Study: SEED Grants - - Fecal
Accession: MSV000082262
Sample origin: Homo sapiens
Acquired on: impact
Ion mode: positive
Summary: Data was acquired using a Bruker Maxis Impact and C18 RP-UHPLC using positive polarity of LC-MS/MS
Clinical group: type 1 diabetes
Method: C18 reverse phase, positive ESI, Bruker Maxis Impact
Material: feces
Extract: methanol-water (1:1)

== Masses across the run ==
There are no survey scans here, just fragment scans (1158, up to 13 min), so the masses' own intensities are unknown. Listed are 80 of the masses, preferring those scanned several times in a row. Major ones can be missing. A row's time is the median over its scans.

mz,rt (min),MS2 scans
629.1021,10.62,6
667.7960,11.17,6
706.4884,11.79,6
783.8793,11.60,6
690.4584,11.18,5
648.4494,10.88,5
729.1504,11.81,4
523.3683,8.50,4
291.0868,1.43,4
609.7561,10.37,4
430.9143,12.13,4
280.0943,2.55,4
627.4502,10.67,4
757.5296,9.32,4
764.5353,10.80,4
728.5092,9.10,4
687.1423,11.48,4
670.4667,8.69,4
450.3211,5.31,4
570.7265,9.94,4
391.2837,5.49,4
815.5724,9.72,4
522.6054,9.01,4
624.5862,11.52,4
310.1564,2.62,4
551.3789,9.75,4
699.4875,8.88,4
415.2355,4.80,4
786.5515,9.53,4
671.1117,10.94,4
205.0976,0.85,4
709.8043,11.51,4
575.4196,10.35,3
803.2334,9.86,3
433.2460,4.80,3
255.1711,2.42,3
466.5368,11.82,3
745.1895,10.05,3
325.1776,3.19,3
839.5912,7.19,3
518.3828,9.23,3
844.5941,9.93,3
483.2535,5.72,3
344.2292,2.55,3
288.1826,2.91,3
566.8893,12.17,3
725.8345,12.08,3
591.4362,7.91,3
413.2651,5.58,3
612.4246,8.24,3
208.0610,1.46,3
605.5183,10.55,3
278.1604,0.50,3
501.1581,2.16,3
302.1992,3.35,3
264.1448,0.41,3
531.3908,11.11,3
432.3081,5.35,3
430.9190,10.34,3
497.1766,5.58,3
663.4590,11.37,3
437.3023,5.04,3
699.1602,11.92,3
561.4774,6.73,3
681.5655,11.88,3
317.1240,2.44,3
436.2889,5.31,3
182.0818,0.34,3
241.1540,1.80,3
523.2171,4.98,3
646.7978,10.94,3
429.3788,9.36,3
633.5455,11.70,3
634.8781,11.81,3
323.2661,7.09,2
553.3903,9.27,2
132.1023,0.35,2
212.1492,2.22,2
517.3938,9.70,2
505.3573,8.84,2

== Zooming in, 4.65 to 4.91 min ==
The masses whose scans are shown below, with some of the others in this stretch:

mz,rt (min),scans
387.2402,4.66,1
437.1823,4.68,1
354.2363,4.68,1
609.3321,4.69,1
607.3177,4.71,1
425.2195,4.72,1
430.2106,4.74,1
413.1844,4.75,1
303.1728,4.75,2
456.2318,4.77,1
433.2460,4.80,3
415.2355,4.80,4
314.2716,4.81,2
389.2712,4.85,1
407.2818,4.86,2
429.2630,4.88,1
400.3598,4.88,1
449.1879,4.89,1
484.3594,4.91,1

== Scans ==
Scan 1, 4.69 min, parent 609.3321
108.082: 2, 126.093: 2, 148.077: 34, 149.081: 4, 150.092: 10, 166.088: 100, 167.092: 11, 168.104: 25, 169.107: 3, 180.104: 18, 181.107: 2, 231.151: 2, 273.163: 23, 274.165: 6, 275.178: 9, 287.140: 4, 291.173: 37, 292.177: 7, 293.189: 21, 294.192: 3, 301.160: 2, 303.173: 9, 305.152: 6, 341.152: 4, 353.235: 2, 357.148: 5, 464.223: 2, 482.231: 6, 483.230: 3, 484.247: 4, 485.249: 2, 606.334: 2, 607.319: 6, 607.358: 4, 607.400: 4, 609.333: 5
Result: Ion C33H45N4O7+, likely [M+H]+ of C33H44N4O7; structure open. This scan alone may not settle the call. Estimated probability 0.72.
Annotated peaks:
m/z 148.077 C9H10NO+
m/z 150.092 C9H12NO+
m/z 166.088 C9H12NO2+
m/z 168.104 C9H14NO2+
m/z 180.104 C10H14NO2+
m/z 609.333 C33H45N4O7+ precursor

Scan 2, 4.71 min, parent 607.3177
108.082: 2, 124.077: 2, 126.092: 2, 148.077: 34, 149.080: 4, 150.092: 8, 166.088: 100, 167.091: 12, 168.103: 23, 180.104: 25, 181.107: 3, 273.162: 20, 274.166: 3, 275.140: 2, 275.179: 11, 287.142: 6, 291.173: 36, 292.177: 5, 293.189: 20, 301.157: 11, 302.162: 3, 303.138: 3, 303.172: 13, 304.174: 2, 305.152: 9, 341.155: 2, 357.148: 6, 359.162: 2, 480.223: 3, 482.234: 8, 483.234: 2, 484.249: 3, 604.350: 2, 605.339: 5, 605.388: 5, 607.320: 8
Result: Best ion formula, uncertain: C33H43N4O7+. Estimated probability 0.54.
Annotated peaks:
m/z 148.077 C9H10NO+
m/z 150.092 C9H12NO+
m/z 166.088 C9H12NO2+
m/z 168.103 C9H14NO2+
m/z 180.104 C10H14NO2+
m/z 607.320 C33H43N4O7+ precursor

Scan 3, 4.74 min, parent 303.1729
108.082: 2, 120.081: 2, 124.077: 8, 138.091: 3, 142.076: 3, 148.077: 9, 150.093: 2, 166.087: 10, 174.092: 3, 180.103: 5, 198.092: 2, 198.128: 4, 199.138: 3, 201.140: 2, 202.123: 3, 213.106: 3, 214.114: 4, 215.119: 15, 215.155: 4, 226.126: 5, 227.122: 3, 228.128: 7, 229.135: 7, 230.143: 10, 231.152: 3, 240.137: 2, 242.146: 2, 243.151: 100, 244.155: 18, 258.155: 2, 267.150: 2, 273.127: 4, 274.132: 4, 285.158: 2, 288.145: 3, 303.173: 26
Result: Ion C17H23N2O3+, likely [M+H]+ of C17H22N2O3; structure open. This scan alone may not settle the call. Estimated probability 0.80.
Annotated peaks:
m/z 124.077 C7H10NO+
m/z 148.077 C9H10NO+
m/z 166.087 C9H12NO2+
m/z 180.103 C10H14NO2+
m/z 215.119 C13H15N2O+
m/z 229.135 C14H17N2O+
m/z 243.151 C15H19N2O+
m/z 303.173 C17H23N2O3+ precursor
Chance of each structure for C17H22N2O3 [M+H]+:
CCC1=C(C)C(=O)NC1=Cc1[nH]c(C)c(CCC(=O)O)c1C (0.16)
CCC1=C(CC)C(=Cc2[nH]cc(CCC(=O)O)c2C)NC1=O (0.03)
CCC1=C(C)C(=O)NC1=Cc1cc(C)c(CCCC(=O)O)[nH]1 (0.03)
other (0.78)

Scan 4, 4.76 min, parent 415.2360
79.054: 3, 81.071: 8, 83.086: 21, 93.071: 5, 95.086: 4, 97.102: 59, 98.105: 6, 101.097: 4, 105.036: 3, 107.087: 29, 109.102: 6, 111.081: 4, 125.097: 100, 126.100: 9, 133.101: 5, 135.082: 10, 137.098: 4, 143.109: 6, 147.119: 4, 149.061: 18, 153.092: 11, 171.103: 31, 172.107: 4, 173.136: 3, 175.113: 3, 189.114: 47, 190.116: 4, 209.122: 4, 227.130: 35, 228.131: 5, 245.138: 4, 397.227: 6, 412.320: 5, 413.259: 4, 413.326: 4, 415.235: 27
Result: Best ion formula, uncertain: C21H35O8+. Estimated probability 0.67.
Annotated peaks:
m/z 81.071 C6H9+
m/z 83.086 C6H11+
m/z 93.071 C7H9+
m/z 95.086 C7H11+
m/z 97.102 C7H13+
m/z 101.097 C6H13O+
m/z 107.087 C8H11+
m/z 109.102 C8H13+
m/z 125.097 C8H13O+
m/z 133.101 C10H13+
m/z 135.082 C9H11O+
m/z 147.119 C11H15+
m/z 149.061 C9H9O2+
m/z 153.092 C9H13O2+
m/z 171.103 C9H15O3+
m/z 189.114 C9H17O4+
m/z 227.130 C12H19O4+
m/z 397.227 C21H33O7+
m/z 415.235 C21H35O8+ precursor

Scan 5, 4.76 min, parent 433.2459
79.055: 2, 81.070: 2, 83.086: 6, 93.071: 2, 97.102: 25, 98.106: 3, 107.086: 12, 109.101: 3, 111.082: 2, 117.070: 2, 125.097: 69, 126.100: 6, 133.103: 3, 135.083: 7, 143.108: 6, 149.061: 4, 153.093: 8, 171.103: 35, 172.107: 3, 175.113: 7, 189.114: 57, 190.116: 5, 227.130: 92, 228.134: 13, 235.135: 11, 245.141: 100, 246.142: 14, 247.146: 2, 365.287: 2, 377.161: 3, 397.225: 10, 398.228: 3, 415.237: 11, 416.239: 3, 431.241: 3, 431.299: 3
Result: Probably not a sample metabolite as such: magnesium adduct ion, MgC18H39N3O5S+. Estimated probability 0.54.

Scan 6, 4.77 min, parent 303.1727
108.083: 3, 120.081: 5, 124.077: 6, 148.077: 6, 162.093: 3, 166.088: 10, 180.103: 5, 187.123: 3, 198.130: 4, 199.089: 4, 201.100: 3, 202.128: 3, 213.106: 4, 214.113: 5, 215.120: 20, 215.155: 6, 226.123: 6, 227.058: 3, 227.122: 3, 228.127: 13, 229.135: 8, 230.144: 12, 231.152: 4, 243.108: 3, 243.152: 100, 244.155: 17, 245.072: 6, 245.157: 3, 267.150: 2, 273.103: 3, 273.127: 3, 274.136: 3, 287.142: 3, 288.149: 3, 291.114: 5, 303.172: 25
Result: Ion C17H23N2O3+, likely [M+H]+ of C17H22N2O3; structure open. This scan alone may not settle the call. Estimated probability 0.74.
Annotated peaks:
m/z 120.081 C8H10N+
m/z 124.077 C7H10NO+
m/z 148.077 C9H10NO+
m/z 166.088 C9H12NO2+
m/z 180.103 C10H14NO2+
m/z 215.120 C13H15N2O+
m/z 215.155 C14H19N2+
m/z 226.123 C15H16NO+
m/z 229.135 C14H17N2O+
m/z 243.152 C15H19N2O+
m/z 303.172 C17H23N2O3+ precursor
Chance of each structure for C17H22N2O3 [M+H]+:
CCC1=C(C)C(=O)NC1=Cc1[nH]c(C)c(CCC(=O)O)c1C (0.15)
CCC1=C(CC)C(=Cc2[nH]cc(CCC(=O)O)c2C)NC1=O (0.03)
other (0.82)

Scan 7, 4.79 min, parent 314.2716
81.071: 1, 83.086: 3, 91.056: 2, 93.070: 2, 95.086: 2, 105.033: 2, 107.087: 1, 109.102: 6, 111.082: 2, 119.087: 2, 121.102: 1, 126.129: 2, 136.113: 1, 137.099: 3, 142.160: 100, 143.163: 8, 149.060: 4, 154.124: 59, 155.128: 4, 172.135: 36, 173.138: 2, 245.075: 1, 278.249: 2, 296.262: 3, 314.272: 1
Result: The ion is C18H36NO3+. This scan alone may not settle the call. Estimated probability 0.96.
Annotated peaks:
m/z 109.102 C8H13+
m/z 142.160 C9H20N+
m/z 154.124 C9H16NO+
m/z 172.135 C9H18NO2+
m/z 314.272 C18H36NO3+ precursor

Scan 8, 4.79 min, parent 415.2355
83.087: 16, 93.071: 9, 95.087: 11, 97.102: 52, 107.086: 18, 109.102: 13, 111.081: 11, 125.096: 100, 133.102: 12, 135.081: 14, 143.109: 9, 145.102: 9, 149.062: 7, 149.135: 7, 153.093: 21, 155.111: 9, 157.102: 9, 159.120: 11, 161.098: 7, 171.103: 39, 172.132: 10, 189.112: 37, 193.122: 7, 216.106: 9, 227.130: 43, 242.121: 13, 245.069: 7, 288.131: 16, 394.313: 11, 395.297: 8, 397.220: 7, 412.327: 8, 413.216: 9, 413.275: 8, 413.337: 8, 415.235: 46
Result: Best ion formula, uncertain: C21H35O8+. Estimated probability 0.67.
Annotated peaks:
m/z 83.087 C6H11+
m/z 93.071 C7H9+
m/z 95.087 C7H11+
m/z 97.102 C7H13+
m/z 107.086 C8H11+
m/z 109.102 C8H13+
m/z 111.081 C7H11O+
m/z 125.096 C8H13O+
m/z 133.102 C10H13+
m/z 135.081 C9H11O+
m/z 145.102 C11H13+
m/z 149.135 C11H17+
m/z 153.093 C9H13O2+
m/z 157.102 C12H13+
m/z 161.098 C11H13O+
m/z 171.103 C9H15O3+
m/z 189.112 C9H17O4+
m/z 193.122 C12H17O2+
m/z 227.130 C12H19O4+
m/z 397.220 C21H33O7+
m/z 415.235 C21H35O8+ precursor

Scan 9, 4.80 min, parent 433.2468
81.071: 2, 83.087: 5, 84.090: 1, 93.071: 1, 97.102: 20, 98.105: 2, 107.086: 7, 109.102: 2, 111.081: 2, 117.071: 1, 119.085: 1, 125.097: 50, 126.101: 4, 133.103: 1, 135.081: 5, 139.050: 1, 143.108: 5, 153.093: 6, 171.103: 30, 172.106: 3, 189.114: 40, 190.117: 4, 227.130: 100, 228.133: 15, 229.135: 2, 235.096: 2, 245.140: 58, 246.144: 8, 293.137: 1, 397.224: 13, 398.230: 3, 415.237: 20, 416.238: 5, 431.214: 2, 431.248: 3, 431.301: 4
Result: Best ion formula, uncertain: C21H37O9+.
Annotated peaks:
m/z 83.087 C6H11+
m/z 97.102 C7H13+
m/z 107.086 C8H11+
m/z 125.097 C8H13O+
m/z 135.081 C9H11O+
m/z 143.108 C8H15O2+
m/z 153.093 C9H13O2+
m/z 171.103 C9H15O3+
m/z 189.114 C9H17O4+
m/z 227.130 C12H19O4+
m/z 245.140 C12H21O5+
m/z 397.224 C21H33O7+
m/z 415.237 C21H35O8+

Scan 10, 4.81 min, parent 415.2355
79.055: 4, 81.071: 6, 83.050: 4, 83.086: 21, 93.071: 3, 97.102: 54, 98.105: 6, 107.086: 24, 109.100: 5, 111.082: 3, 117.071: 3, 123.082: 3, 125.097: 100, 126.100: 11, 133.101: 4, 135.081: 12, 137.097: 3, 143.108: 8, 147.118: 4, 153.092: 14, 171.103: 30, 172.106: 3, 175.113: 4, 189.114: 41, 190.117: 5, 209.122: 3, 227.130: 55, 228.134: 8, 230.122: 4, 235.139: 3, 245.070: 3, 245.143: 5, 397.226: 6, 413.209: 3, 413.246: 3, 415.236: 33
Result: Best ion formula, uncertain: C21H35O8+. Estimated probability 0.67.
Annotated peaks:
m/z 81.071 C6H9+
m/z 83.050 C5H7O+
m/z 83.086 C6H11+
m/z 97.102 C7H13+
m/z 107.086 C8H11+
m/z 109.100 C8H13+
m/z 125.097 C8H13O+
m/z 133.101 C10H13+
m/z 135.081 C9H11O+
m/z 143.108 C8H15O2+
m/z 153.092 C9H13O2+
m/z 171.103 C9H15O3+
m/z 175.113 C12H15O+
m/z 189.114 C9H17O4+
m/z 227.130 C12H19O4+
m/z 397.226 C21H33O7+
m/z 415.236 C21H35O8+ precursor

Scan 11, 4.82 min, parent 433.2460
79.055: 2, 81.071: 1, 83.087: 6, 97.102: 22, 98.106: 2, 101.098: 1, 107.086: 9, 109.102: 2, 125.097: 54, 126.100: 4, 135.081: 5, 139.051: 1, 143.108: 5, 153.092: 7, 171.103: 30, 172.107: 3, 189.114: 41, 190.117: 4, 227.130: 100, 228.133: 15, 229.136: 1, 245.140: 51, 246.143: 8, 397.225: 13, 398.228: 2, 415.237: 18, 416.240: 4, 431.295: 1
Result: Probably not a sample metabolite as such: magnesium adduct ion, MgC18H39N3O5S+. Estimated probability 0.54.

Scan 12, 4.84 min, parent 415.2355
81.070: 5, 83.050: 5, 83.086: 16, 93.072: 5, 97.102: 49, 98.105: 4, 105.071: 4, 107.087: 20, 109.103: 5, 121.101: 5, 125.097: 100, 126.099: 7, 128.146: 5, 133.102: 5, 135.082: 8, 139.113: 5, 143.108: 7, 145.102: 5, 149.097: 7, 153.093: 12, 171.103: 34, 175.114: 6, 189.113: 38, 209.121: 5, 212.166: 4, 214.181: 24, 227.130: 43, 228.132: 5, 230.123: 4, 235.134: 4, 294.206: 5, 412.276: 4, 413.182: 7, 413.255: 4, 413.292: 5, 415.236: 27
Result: Best ion formula, uncertain: C21H35O8+. Estimated probability 0.67.
Annotated peaks:
m/z 81.070 C6H9+
m/z 83.050 C5H7O+
m/z 83.086 C6H11+
m/z 93.072 C7H9+
m/z 97.102 C7H13+
m/z 105.071 C8H9+
m/z 107.087 C8H11+
m/z 109.103 C8H13+
m/z 121.101 C9H13+
m/z 125.097 C8H13O+
m/z 133.102 C10H13+
m/z 135.082 C9H11O+
m/z 139.113 C9H15O+
m/z 143.108 C8H15O2+
m/z 145.102 C11H13+
m/z 149.097 C10H13O+
m/z 153.093 C9H13O2+
m/z 171.103 C9H15O3+
m/z 189.113 C9H17O4+
m/z 227.130 C12H19O4+
m/z 235.134 C14H19O3+
m/z 415.236 C21H35O8+ precursor

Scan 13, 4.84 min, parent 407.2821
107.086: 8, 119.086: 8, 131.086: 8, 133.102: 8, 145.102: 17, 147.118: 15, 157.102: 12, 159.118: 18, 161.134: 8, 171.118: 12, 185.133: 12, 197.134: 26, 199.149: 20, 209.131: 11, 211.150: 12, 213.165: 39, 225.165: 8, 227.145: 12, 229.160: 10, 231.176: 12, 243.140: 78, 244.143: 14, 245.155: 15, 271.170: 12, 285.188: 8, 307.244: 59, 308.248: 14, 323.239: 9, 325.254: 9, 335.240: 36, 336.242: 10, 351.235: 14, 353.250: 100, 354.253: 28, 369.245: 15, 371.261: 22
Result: [M+H]+ of C24H38O5; best candidate, uncertain: 3-alpha-7-beta-12-keto, CC(CCC(=O)O)C1CCC2C3C(O)CC4CC(O)CCC4(C)C3CC(=O)C12C. Estimated probability 0.68. Class: Steroids and steroid derivatives. This scan alone may not settle the call.
Annotated peaks:
m/z 107.086 C8H11+
m/z 119.086 C9H11+
m/z 131.086 C10H11+
m/z 133.102 C10H13+
m/z 145.102 C11H13+
m/z 147.118 C11H15+
m/z 157.102 C12H13+
m/z 159.118 C12H15+
m/z 161.134 C12H17+
m/z 171.118 C13H15+
m/z 185.133 C14H17+
m/z 197.134 C15H17+
m/z 199.149 C15H19+
m/z 209.131 C16H17+
m/z 211.150 C16H19+
m/z 213.165 C16H21+
m/z 229.160 C16H21O+
m/z 231.176 C16H23O+
m/z 245.155 C16H21O2+
m/z 307.244 C23H31+
m/z 323.239 C23H31O+
m/z 325.254 C23H33O+
m/z 335.240 C24H31O+
m/z 353.250 C24H33O2+
m/z 371.261 C24H35O3+
Chance of each structure for C24H38O5 [M+H]+:
3-alpha-7-beta-12-keto, CC(CCC(=O)O)C1CCC2C3C(O)CC4CC(O)CCC4(C)C3CC(=O)C12C (0.68)
other (0.32)

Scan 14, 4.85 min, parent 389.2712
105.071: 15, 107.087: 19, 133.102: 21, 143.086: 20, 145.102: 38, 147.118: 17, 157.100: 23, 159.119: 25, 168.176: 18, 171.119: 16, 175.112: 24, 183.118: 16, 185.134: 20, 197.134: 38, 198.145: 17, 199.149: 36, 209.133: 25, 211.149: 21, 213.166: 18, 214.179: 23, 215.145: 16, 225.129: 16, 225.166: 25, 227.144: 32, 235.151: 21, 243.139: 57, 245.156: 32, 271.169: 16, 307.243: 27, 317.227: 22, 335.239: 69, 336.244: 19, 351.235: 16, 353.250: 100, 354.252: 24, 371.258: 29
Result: Appears at about the same time as scan 13, and together they fit one molecule, C24H38O5, as [M+H]+ there and [M+H-H2O]+ here. So this ion is probably C24H37O4+.
Annotated peaks:
m/z 105.071 C8H9+
m/z 107.087 C8H11+
m/z 133.102 C10H13+
m/z 143.086 C11H11+
m/z 145.102 C11H13+
m/z 147.118 C11H15+
m/z 157.100 C12H13+
m/z 171.119 C13H15+
m/z 175.112 C12H15O+
m/z 183.118 C14H15+
m/z 185.134 C14H17+
m/z 197.134 C15H17+
m/z 199.149 C15H19+
m/z 209.133 C16H17+
m/z 211.149 C16H19+
m/z 213.166 C16H21+
m/z 215.145 C15H19O+
m/z 225.166 C17H21+
m/z 227.144 C16H19O+
m/z 243.139 C16H19O2+
m/z 245.156 C16H21O2+
m/z 271.169 C18H23O2+
m/z 307.243 C23H31+
m/z 317.227 C24H29+
m/z 335.239 C24H31O+
m/z 353.250 C24H33O2+
m/z 371.258 C24H35O3+

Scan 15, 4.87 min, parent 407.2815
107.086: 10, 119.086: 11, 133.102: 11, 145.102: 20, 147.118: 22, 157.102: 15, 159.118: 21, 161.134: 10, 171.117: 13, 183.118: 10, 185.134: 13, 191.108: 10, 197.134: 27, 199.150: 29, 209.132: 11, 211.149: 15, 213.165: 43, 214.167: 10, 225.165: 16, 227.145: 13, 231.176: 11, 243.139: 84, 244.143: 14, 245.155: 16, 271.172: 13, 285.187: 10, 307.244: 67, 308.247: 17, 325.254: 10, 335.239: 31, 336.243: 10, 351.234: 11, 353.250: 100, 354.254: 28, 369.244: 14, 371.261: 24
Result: Likely 3-alpha-7-beta-12-keto, CC(CCC(=O)O)C1CCC2C3C(O)CC4CC(O)CCC4(C)C3CC(=O)C12C (C24H38O5, [M+H]+). Estimated probability 0.72. Class: Steroids and steroid derivatives. This scan alone may not settle the call.
Annotated peaks:
m/z 107.086 C8H11+
m/z 119.086 C9H11+
m/z 133.102 C10H13+
m/z 145.102 C11H13+
m/z 147.118 C11H15+
m/z 157.102 C12H13+
m/z 159.118 C12H15+
m/z 161.134 C12H17+
m/z 171.117 C13H15+
m/z 183.118 C14H15+
m/z 185.134 C14H17+
m/z 191.108 C12H15O2+
m/z 197.134 C15H17+
m/z 199.150 C15H19+
m/z 209.132 C16H17+
m/z 211.149 C16H19+
m/z 213.165 C16H21+
m/z 231.176 C16H23O+
m/z 245.155 C16H21O2+
m/z 307.244 C23H31+
m/z 325.254 C23H33O+
m/z 335.239 C24H31O+
m/z 353.250 C24H33O2+
m/z 371.261 C24H35O3+
Chance of each structure for C24H38O5 [M+H]+:
3-alpha-7-beta-12-keto, CC(CCC(=O)O)C1CCC2C3C(O)CC4CC(O)CCC4(C)C3CC(=O)C12C (0.72)
other (0.28)

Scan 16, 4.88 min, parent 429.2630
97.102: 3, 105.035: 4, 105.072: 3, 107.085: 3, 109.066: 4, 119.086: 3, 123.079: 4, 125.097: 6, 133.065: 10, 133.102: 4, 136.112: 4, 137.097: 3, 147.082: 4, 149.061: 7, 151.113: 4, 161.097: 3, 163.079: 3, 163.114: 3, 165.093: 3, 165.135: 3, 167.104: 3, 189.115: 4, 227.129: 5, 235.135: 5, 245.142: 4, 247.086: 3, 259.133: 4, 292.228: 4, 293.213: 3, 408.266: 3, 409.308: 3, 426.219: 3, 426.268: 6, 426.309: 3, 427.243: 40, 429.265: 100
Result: Appears at about the same time as scan 15, and together they fit one molecule, C24H38O5, as [M+H]+ there and [M+Na]+ here. So this ion is probably C24H38NaO5+.
Annotated peaks:
m/z 97.102 C7H13+
m/z 105.035 C7H5O+
m/z 107.085 C8H11+
m/z 109.066 C7H9O+
m/z 119.086 C9H11+
m/z 125.097 C8H13O+
m/z 133.065 C9H9O+
m/z 133.102 C10H13+
m/z 137.097 C9H13O+
m/z 147.082 C10H11O+
m/z 149.061 C9H9O2+
m/z 151.113 C10H15O+
m/z 161.097 C11H13O+
m/z 165.093 C10H13O2+
m/z 167.104 C8H16NaO2+
m/z 227.129 C12H19O4+
m/z 235.135 C14H19O3+
m/z 293.213 C18H29O3+
m/z 429.265 C24H38NaO5+ precursor

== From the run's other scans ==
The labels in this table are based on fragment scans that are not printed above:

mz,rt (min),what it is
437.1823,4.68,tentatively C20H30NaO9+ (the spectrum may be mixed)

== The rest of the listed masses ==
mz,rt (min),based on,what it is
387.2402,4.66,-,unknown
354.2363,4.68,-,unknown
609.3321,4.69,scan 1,probably C33H44N4O7 [M+H]+
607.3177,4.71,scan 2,tentatively C33H43N4O7+
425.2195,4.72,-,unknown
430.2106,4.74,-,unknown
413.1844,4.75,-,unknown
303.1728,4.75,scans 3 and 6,probably C17H22N2O3 [M+H]+
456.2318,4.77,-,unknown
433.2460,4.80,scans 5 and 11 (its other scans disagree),probably a magnesium adduct ion
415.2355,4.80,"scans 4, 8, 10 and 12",tentatively C21H35O8+
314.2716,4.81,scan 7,probably C18H36NO3+
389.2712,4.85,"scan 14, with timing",probably [M+H-H2O]+ of the molecule that gives 407.2818 (likely 3-alpha-7-beta-12-keto)
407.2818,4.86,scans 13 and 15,"likely 3-alpha-7-beta-12-keto, C24H38O5 [M+H]+"
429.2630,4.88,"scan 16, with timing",probably [M+Na]+ of the molecule that gives 407.2818 (likely 3-alpha-7-beta-12-keto)
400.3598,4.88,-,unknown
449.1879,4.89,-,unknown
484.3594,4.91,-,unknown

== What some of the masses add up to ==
- At 4.86 min, 3 masses probably come from one molecule, likely 3-alpha-7-beta-12-keto (C24H38O5): 407.2818 [M+H]+, 429.2630 [M+Na]+ and 389.2712 [M+H-H2O]+.